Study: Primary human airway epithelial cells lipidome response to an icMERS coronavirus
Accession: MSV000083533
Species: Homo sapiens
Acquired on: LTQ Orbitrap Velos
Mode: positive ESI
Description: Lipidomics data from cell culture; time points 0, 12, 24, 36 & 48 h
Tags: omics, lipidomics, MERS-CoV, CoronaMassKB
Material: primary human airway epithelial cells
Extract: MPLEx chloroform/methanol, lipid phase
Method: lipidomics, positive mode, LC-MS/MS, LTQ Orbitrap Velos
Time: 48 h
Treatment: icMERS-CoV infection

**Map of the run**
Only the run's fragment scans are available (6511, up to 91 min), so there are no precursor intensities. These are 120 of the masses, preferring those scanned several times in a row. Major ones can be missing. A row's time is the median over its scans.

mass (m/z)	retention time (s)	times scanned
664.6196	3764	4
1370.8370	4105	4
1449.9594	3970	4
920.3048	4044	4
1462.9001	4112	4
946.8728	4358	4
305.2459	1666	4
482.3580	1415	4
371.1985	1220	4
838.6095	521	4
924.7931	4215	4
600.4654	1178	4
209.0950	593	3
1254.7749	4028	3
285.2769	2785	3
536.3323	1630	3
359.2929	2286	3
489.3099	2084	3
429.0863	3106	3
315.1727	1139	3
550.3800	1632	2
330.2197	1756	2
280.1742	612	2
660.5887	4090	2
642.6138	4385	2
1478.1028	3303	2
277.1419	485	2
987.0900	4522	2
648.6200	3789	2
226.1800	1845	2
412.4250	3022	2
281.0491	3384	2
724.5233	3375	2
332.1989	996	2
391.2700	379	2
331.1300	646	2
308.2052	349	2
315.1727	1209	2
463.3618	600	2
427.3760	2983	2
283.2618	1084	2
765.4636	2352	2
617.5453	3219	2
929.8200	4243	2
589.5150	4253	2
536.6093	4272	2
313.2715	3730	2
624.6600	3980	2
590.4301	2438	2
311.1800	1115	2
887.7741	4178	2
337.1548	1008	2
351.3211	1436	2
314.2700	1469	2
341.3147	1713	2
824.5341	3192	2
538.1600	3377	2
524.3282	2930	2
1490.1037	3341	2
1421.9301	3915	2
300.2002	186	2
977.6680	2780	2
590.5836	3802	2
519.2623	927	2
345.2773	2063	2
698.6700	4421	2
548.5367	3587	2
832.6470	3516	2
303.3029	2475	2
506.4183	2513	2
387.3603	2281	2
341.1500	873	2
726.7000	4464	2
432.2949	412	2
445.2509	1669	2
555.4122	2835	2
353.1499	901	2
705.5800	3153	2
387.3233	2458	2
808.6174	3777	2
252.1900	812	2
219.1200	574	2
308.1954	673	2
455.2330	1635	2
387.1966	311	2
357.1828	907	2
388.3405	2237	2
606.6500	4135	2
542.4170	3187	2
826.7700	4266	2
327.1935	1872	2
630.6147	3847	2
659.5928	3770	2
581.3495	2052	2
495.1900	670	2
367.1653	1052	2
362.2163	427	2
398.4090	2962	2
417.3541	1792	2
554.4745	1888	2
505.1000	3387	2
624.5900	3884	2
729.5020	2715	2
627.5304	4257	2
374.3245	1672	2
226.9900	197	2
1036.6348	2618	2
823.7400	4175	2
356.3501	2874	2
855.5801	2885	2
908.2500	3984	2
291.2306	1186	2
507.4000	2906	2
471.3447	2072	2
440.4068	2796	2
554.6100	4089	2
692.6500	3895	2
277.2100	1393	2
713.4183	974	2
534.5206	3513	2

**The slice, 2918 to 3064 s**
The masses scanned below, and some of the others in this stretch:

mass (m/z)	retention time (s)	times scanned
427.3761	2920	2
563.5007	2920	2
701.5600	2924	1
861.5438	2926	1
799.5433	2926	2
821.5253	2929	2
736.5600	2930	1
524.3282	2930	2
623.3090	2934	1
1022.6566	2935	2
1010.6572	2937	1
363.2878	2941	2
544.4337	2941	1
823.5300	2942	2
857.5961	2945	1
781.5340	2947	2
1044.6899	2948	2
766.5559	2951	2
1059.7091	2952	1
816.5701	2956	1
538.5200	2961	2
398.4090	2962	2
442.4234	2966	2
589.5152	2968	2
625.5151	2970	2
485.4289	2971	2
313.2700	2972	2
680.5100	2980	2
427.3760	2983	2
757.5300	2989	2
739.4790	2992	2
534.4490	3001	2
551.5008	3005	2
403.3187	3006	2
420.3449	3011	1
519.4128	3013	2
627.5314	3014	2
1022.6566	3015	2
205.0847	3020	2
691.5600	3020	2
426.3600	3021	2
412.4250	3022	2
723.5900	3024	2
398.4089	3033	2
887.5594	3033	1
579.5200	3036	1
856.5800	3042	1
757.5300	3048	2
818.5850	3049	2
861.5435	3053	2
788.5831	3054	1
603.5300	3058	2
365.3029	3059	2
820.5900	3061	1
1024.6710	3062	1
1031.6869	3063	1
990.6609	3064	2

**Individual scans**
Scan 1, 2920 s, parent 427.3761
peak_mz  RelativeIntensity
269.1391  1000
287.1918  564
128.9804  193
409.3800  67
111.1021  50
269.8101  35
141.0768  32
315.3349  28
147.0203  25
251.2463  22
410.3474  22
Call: The ion is C26H51O4+. A better scan would help confirm this. Some main peaks are unassigned, so the spectrum may be mixed.

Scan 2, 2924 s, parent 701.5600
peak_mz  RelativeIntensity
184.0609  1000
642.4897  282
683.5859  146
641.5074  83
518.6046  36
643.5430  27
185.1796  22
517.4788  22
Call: Tentative composition C39H78N2O6P+. A better scan would help confirm this.

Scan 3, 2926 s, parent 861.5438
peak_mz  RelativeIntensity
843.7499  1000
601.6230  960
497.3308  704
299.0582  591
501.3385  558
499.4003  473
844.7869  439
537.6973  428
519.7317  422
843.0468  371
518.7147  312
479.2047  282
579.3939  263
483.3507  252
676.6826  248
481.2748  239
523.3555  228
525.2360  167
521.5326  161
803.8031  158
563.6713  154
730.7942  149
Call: Tentative composition C45H82O13P+. This ion alone may not settle the call.

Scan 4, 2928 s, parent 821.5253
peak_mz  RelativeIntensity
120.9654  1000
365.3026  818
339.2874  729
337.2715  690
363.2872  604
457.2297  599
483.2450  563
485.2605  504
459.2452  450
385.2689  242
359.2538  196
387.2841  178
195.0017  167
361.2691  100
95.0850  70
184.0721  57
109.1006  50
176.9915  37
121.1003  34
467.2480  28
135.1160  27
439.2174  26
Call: Tentative composition C44H79NaO10P+.
Peaks:
  m/z 485.2605 C23H43NaO7P+
  m/z 459.2452 C21H41NaO7P+
  m/z 387.2841 C23H40NaO3+
  m/z 365.3026 C23H41O3+
  m/z 363.2872 C23H39O3+
  m/z 361.2691 C21H38NaO3+
  m/z 359.2538 C21H36NaO3+
  m/z 339.2874 C21H39O3+
  m/z 337.2715 C21H37O3+
  m/z 195.0017 C3H9NaO6P+
  m/z 109.1006 C8H13+
  m/z 95.0850 C7H11+

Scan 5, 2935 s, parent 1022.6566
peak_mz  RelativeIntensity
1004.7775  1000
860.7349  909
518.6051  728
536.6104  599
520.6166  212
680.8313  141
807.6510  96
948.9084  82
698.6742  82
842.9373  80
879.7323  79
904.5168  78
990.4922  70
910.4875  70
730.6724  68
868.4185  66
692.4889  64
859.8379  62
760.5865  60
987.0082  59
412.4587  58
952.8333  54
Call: Tentative composition C52H96NO18+. A better scan would help confirm this. Some main peaks are unassigned, so the spectrum may be mixed.

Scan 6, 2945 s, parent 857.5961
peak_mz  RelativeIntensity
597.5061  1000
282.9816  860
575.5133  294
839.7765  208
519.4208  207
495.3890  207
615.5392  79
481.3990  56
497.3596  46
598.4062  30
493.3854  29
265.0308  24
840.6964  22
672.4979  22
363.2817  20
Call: Tentatively the lipid PS 40:4 (C46H82NO10P, [M+NH4]+).
Peaks:
  m/z 519.4208 C29H59O7+

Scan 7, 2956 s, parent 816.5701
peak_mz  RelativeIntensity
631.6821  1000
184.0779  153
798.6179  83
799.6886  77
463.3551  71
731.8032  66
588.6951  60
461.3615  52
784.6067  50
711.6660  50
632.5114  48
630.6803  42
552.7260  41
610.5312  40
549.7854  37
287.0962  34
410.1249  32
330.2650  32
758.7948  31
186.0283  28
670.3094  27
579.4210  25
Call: Tentative composition C44H83NO10P+. Some main peaks are unassigned, so the spectrum may be mixed.

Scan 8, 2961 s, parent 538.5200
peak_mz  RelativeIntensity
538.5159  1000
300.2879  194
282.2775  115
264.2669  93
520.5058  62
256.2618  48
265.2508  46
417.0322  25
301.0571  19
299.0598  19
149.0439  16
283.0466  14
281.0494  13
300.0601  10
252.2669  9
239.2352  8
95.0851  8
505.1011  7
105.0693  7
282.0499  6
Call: C34H68NO3+; most likely C34H67NO3 as [M+H]+. No structure assigned.
Peaks:
  m/z 538.5159 C34H68NO3+ precursor
  m/z 520.5058 C34H66NO2+
  m/z 300.2879 C18H38NO2+
  m/z 282.2775 C18H36NO+
  m/z 265.2508 C18H33O+
  m/z 264.2669 C18H34N+
  m/z 256.2618 C16H34NO+
  m/z 252.2669 C17H34N+
  m/z 239.2352 C16H31O+
  m/z 95.0851 C7H11+

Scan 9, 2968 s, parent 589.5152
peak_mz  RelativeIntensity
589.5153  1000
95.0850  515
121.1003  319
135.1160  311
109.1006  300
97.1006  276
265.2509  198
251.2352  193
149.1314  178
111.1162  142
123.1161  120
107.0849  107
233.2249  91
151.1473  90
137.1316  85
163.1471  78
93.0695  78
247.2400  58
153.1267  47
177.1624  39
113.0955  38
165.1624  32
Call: C38H69O4+; most likely C38H70O5 as [M+H-H2O]+. No structure assigned. Class: Glycerolipids.
Peaks:
  m/z 589.5153 C38H69O4+ precursor
  m/z 265.2509 C18H33O+
  m/z 251.2352 C17H31O+
  m/z 247.2400 C18H31+
  m/z 233.2249 C17H29+
  m/z 177.1624 C13H21+
  m/z 165.1624 C12H21+
  m/z 163.1471 C12H19+
  m/z 153.1267 C10H17O+
  m/z 151.1473 C11H19+
  m/z 149.1314 C11H17+
  m/z 137.1316 C10H17+
  m/z 135.1160 C10H15+
  m/z 123.1161 C9H15+
  m/z 121.1003 C9H13+
  m/z 113.0955 C7H13O+
  m/z 111.1162 C8H15+
  m/z 109.1006 C8H13+
  m/z 107.0849 C8H11+
  m/z 97.1006 C7H13+
  m/z 95.0850 C7H11+
  m/z 93.0695 C7H9+

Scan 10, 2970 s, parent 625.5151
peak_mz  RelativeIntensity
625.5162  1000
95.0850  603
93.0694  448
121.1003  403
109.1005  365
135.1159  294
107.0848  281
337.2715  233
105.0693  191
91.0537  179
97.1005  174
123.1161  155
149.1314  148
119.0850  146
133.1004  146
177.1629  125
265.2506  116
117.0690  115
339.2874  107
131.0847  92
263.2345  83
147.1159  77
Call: C41H69O4+; most likely C41H70O5 as [M+H-H2O]+. No structure assigned.
Peaks:
  m/z 625.5162 C41H69O4+ precursor
  m/z 339.2874 C21H39O3+
  m/z 337.2715 C21H37O3+
  m/z 265.2506 C18H33O+
  m/z 263.2345 C18H31O+
  m/z 177.1629 C13H21+
  m/z 149.1314 C11H17+
  m/z 147.1159 C11H15+
  m/z 135.1159 C10H15+
  m/z 133.1004 C10H13+
  m/z 131.0847 C10H11+
  m/z 123.1161 C9H15+
  m/z 121.1003 C9H13+
  m/z 119.0850 C9H11+
  m/z 117.0690 C9H9+
  m/z 109.1005 C8H13+
  m/z 107.0848 C8H11+
  m/z 105.0693 C8H9+
  m/z 97.1005 C7H13+
  m/z 95.0850 C7H11+
  m/z 93.0694 C7H9+
  m/z 91.0537 C7H7+

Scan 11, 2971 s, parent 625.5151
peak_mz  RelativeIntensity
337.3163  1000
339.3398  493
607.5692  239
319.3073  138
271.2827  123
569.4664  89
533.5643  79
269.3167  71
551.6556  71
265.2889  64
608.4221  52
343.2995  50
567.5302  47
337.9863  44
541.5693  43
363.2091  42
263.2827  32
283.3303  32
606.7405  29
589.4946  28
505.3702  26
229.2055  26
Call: The ion is C41H69O4+. A better scan would help confirm this. Some main peaks are unassigned, so the spectrum may be mixed.

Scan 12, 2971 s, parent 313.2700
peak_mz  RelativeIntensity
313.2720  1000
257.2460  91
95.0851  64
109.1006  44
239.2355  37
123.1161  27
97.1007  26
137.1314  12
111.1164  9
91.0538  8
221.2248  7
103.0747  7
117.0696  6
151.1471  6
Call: Probably MG 16:0, C19H38O4, as [M+H-H2O]+.
Peaks:
  m/z 313.2720 C19H37O3+ precursor
  m/z 257.2460 C16H33O2+
  m/z 239.2355 C16H31O+
  m/z 221.2248 C16H29+
  m/z 151.1471 C11H19+
  m/z 137.1314 C10H17+
  m/z 123.1161 C9H15+
  m/z 117.0696 C9H9+
  m/z 111.1164 C8H15+
  m/z 109.1006 C8H13+
  m/z 103.0747 C5H11O2+
  m/z 97.1007 C7H13+
  m/z 95.0851 C7H11+
  m/z 91.0538 C7H7+

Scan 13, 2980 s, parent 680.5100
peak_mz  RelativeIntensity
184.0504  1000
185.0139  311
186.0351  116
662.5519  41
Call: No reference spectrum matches. Ranked ion formulas (unconfirmed): C36H76NO6P2+ 0.18.

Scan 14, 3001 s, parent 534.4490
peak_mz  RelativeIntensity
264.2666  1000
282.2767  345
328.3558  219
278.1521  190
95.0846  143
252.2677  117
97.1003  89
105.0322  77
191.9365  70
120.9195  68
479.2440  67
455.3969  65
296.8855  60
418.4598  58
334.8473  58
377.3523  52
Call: The ion is C33H60NO4+.
Peaks:
  m/z 328.3558 C21H46NO+
  m/z 282.2767 C18H36NO+
  m/z 264.2666 C18H34N+
  m/z 252.2677 C17H34N+
  m/z 105.0322 C7H5O+
  m/z 97.1003 C7H13+
  m/z 95.0846 C7H11+

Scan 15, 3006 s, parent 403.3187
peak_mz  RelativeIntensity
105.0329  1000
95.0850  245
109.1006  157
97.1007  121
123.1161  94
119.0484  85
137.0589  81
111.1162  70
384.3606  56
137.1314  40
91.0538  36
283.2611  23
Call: The ion is C26H43O3+.
Peaks:
  m/z 137.1314 C10H17+
  m/z 137.0589 C8H9O2+
  m/z 123.1161 C9H15+
  m/z 119.0484 C8H7O+
  m/z 111.1162 C8H15+
  m/z 109.1006 C8H13+
  m/z 105.0329 C7H5O+
  m/z 97.1007 C7H13+
  m/z 95.0850 C7H11+

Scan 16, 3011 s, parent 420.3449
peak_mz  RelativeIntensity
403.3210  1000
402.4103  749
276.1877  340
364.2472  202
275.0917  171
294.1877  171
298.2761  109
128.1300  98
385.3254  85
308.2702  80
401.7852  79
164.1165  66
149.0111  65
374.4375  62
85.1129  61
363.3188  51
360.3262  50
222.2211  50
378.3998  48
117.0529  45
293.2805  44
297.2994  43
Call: Tentative composition C26H46NO3+. Some main peaks are unassigned, so the spectrum may be mixed.

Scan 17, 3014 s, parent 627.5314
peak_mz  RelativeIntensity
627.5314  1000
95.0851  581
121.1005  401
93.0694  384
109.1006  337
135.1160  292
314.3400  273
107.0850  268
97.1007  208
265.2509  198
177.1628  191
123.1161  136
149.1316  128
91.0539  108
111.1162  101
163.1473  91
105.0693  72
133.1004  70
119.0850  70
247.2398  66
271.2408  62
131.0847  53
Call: C41H71O4+; most likely C41H72O5 as [M+H-H2O]+. No structure assigned. Class: Glycerolipids.
Peaks:
  m/z 627.5314 C41H71O4+ precursor
  m/z 271.2408 C20H31+
  m/z 265.2509 C18H33O+
  m/z 247.2398 C18H31+
  m/z 177.1628 C13H21+
  m/z 163.1473 C12H19+
  m/z 149.1316 C11H17+
  m/z 135.1160 C10H15+
  m/z 133.1004 C10H13+
  m/z 131.0847 C10H11+
  m/z 123.1161 C9H15+
  m/z 121.1005 C9H13+
  m/z 119.0850 C9H11+
  m/z 111.1162 C8H15+
  m/z 109.1006 C8H13+
  m/z 107.0850 C8H11+
  m/z 105.0693 C8H9+
  m/z 97.1007 C7H13+
  m/z 95.0851 C7H11+
  m/z 93.0694 C7H9+
  m/z 91.0539 C7H7+

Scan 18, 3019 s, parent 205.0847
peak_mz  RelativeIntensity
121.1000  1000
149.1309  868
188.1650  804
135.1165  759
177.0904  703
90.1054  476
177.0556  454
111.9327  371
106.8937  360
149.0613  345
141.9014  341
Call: Tentative composition C12H13O3+.

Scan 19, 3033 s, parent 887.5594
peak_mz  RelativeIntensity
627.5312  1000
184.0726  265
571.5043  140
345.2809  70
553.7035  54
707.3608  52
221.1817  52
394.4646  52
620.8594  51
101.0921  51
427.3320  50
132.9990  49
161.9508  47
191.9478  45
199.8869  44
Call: Probably PI 38:4, C47H83O13P, as [M+H]+.
Peaks:
  m/z 627.5312 C41H71O4+
  m/z 571.5043 C38H67O3+

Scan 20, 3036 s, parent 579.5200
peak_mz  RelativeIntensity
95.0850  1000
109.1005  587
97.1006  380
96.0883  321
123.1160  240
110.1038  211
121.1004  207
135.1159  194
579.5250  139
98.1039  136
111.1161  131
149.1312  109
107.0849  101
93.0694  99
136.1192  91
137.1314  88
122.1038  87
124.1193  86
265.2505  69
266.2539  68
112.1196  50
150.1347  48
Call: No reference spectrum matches. Formula: undetermined. By mass alone: 149.1312 C11H17+, 137.1314 C10H17+, 135.1159 C10H15+, 123.1160 C9H15+, 121.1004 C9H13+, 111.1161 C8H15+, 109.1005 C8H13+, 107.0849 C8H11+, 97.1006 C7H13+, 95.0850 C7H11+, 93.0694 C7H9+.

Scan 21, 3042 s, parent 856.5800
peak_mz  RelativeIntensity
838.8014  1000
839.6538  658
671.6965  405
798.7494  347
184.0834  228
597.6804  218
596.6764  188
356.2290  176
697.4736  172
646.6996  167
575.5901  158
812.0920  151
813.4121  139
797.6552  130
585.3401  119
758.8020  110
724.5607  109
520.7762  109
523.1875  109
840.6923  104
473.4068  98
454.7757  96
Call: Tentative composition C50H83NO8P+. Some main peaks are unassigned, so the spectrum may be mixed.

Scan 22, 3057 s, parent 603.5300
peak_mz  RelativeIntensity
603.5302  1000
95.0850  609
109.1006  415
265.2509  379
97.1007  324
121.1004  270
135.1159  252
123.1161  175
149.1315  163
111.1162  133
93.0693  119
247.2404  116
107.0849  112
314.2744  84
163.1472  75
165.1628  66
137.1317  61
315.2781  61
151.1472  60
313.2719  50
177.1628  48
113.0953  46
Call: C39H71O4+; most likely C39H72O5 as [M+H-H2O]+. No structure assigned.
Peaks:
  m/z 603.5302 C39H71O4+ precursor
  m/z 313.2719 C19H37O3+
  m/z 265.2509 C18H33O+
  m/z 247.2404 C18H31+
  m/z 177.1628 C13H21+
  m/z 165.1628 C12H21+
  m/z 163.1472 C12H19+
  m/z 151.1472 C11H19+
  m/z 149.1315 C11H17+
  m/z 137.1317 C10H17+
  m/z 135.1159 C10H15+
  m/z 123.1161 C9H15+
  m/z 121.1004 C9H13+
  m/z 113.0953 C7H13O+
  m/z 111.1162 C8H15+
  m/z 109.1006 C8H13+
  m/z 107.0849 C8H11+
  m/z 97.1007 C7H13+
  m/z 95.0850 C7H11+
  m/z 93.0693 C7H9+

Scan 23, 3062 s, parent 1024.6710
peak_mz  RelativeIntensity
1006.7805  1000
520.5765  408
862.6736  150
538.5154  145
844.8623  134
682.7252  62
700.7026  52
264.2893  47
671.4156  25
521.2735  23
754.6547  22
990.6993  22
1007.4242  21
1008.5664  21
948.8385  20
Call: Tentative composition C52H98NO18+. Some main peaks are unassigned, so the spectrum may be mixed.

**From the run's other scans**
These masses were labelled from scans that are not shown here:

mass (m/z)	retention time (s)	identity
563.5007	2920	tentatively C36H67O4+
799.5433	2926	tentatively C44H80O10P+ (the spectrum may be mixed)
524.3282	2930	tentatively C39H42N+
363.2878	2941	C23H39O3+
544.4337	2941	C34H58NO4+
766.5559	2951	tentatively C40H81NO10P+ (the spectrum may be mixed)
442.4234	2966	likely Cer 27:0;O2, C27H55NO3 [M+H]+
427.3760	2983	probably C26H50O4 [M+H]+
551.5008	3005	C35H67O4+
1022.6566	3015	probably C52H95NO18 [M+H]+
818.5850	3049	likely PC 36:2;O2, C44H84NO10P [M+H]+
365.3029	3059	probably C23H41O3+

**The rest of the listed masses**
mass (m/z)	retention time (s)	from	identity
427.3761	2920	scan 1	probably C26H51O4+ (the spectrum may be mixed)
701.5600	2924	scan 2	tentatively C39H78N2O6P+
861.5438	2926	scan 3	tentatively C45H82O13P+
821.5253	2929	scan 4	tentatively C44H79NaO10P+
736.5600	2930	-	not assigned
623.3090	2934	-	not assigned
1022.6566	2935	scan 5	tentatively C52H96NO18+ (the spectrum may be mixed)
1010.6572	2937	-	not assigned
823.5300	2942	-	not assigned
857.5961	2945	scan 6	tentatively PS 40:4, C46H82NO10P [M+NH4]+
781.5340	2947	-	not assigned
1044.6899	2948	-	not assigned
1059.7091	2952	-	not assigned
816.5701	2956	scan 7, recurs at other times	tentatively C44H83NO10P+ (the spectrum may be mixed) (perhaps background, or a peak's tail)
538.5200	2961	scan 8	probably C34H67NO3 [M+H]+
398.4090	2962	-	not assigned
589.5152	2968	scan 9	probably C38H70O5 [M+H-H2O]+
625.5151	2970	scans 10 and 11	probably C41H70O5 [M+H-H2O]+
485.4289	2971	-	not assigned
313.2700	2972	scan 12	likely MG 16:0, C19H38O4 [M+H-H2O]+
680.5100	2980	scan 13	not assigned
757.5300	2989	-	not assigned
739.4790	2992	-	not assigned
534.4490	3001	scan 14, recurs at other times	C33H60NO4+ (perhaps background, or a peak's tail)
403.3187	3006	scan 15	C26H43O3+
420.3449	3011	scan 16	tentatively C26H46NO3+ (the spectrum may be mixed)
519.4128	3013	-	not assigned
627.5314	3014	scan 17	probably C41H72O5 [M+H-H2O]+
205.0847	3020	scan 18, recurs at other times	tentatively C12H13O3+ (perhaps background, or a peak's tail)
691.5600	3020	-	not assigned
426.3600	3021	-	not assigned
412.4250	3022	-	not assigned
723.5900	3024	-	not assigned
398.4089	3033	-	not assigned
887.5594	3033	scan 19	likely PI 38:4, C47H83O13P [M+H]+
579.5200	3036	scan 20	not assigned
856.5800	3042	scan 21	tentatively C50H83NO8P+ (the spectrum may be mixed)
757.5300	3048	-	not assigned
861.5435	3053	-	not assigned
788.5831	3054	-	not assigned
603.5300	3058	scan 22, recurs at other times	probably C39H72O5 [M+H-H2O]+ (perhaps background, or a peak's tail)
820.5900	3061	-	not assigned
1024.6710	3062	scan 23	tentatively C52H98NO18+ (the spectrum may be mixed)
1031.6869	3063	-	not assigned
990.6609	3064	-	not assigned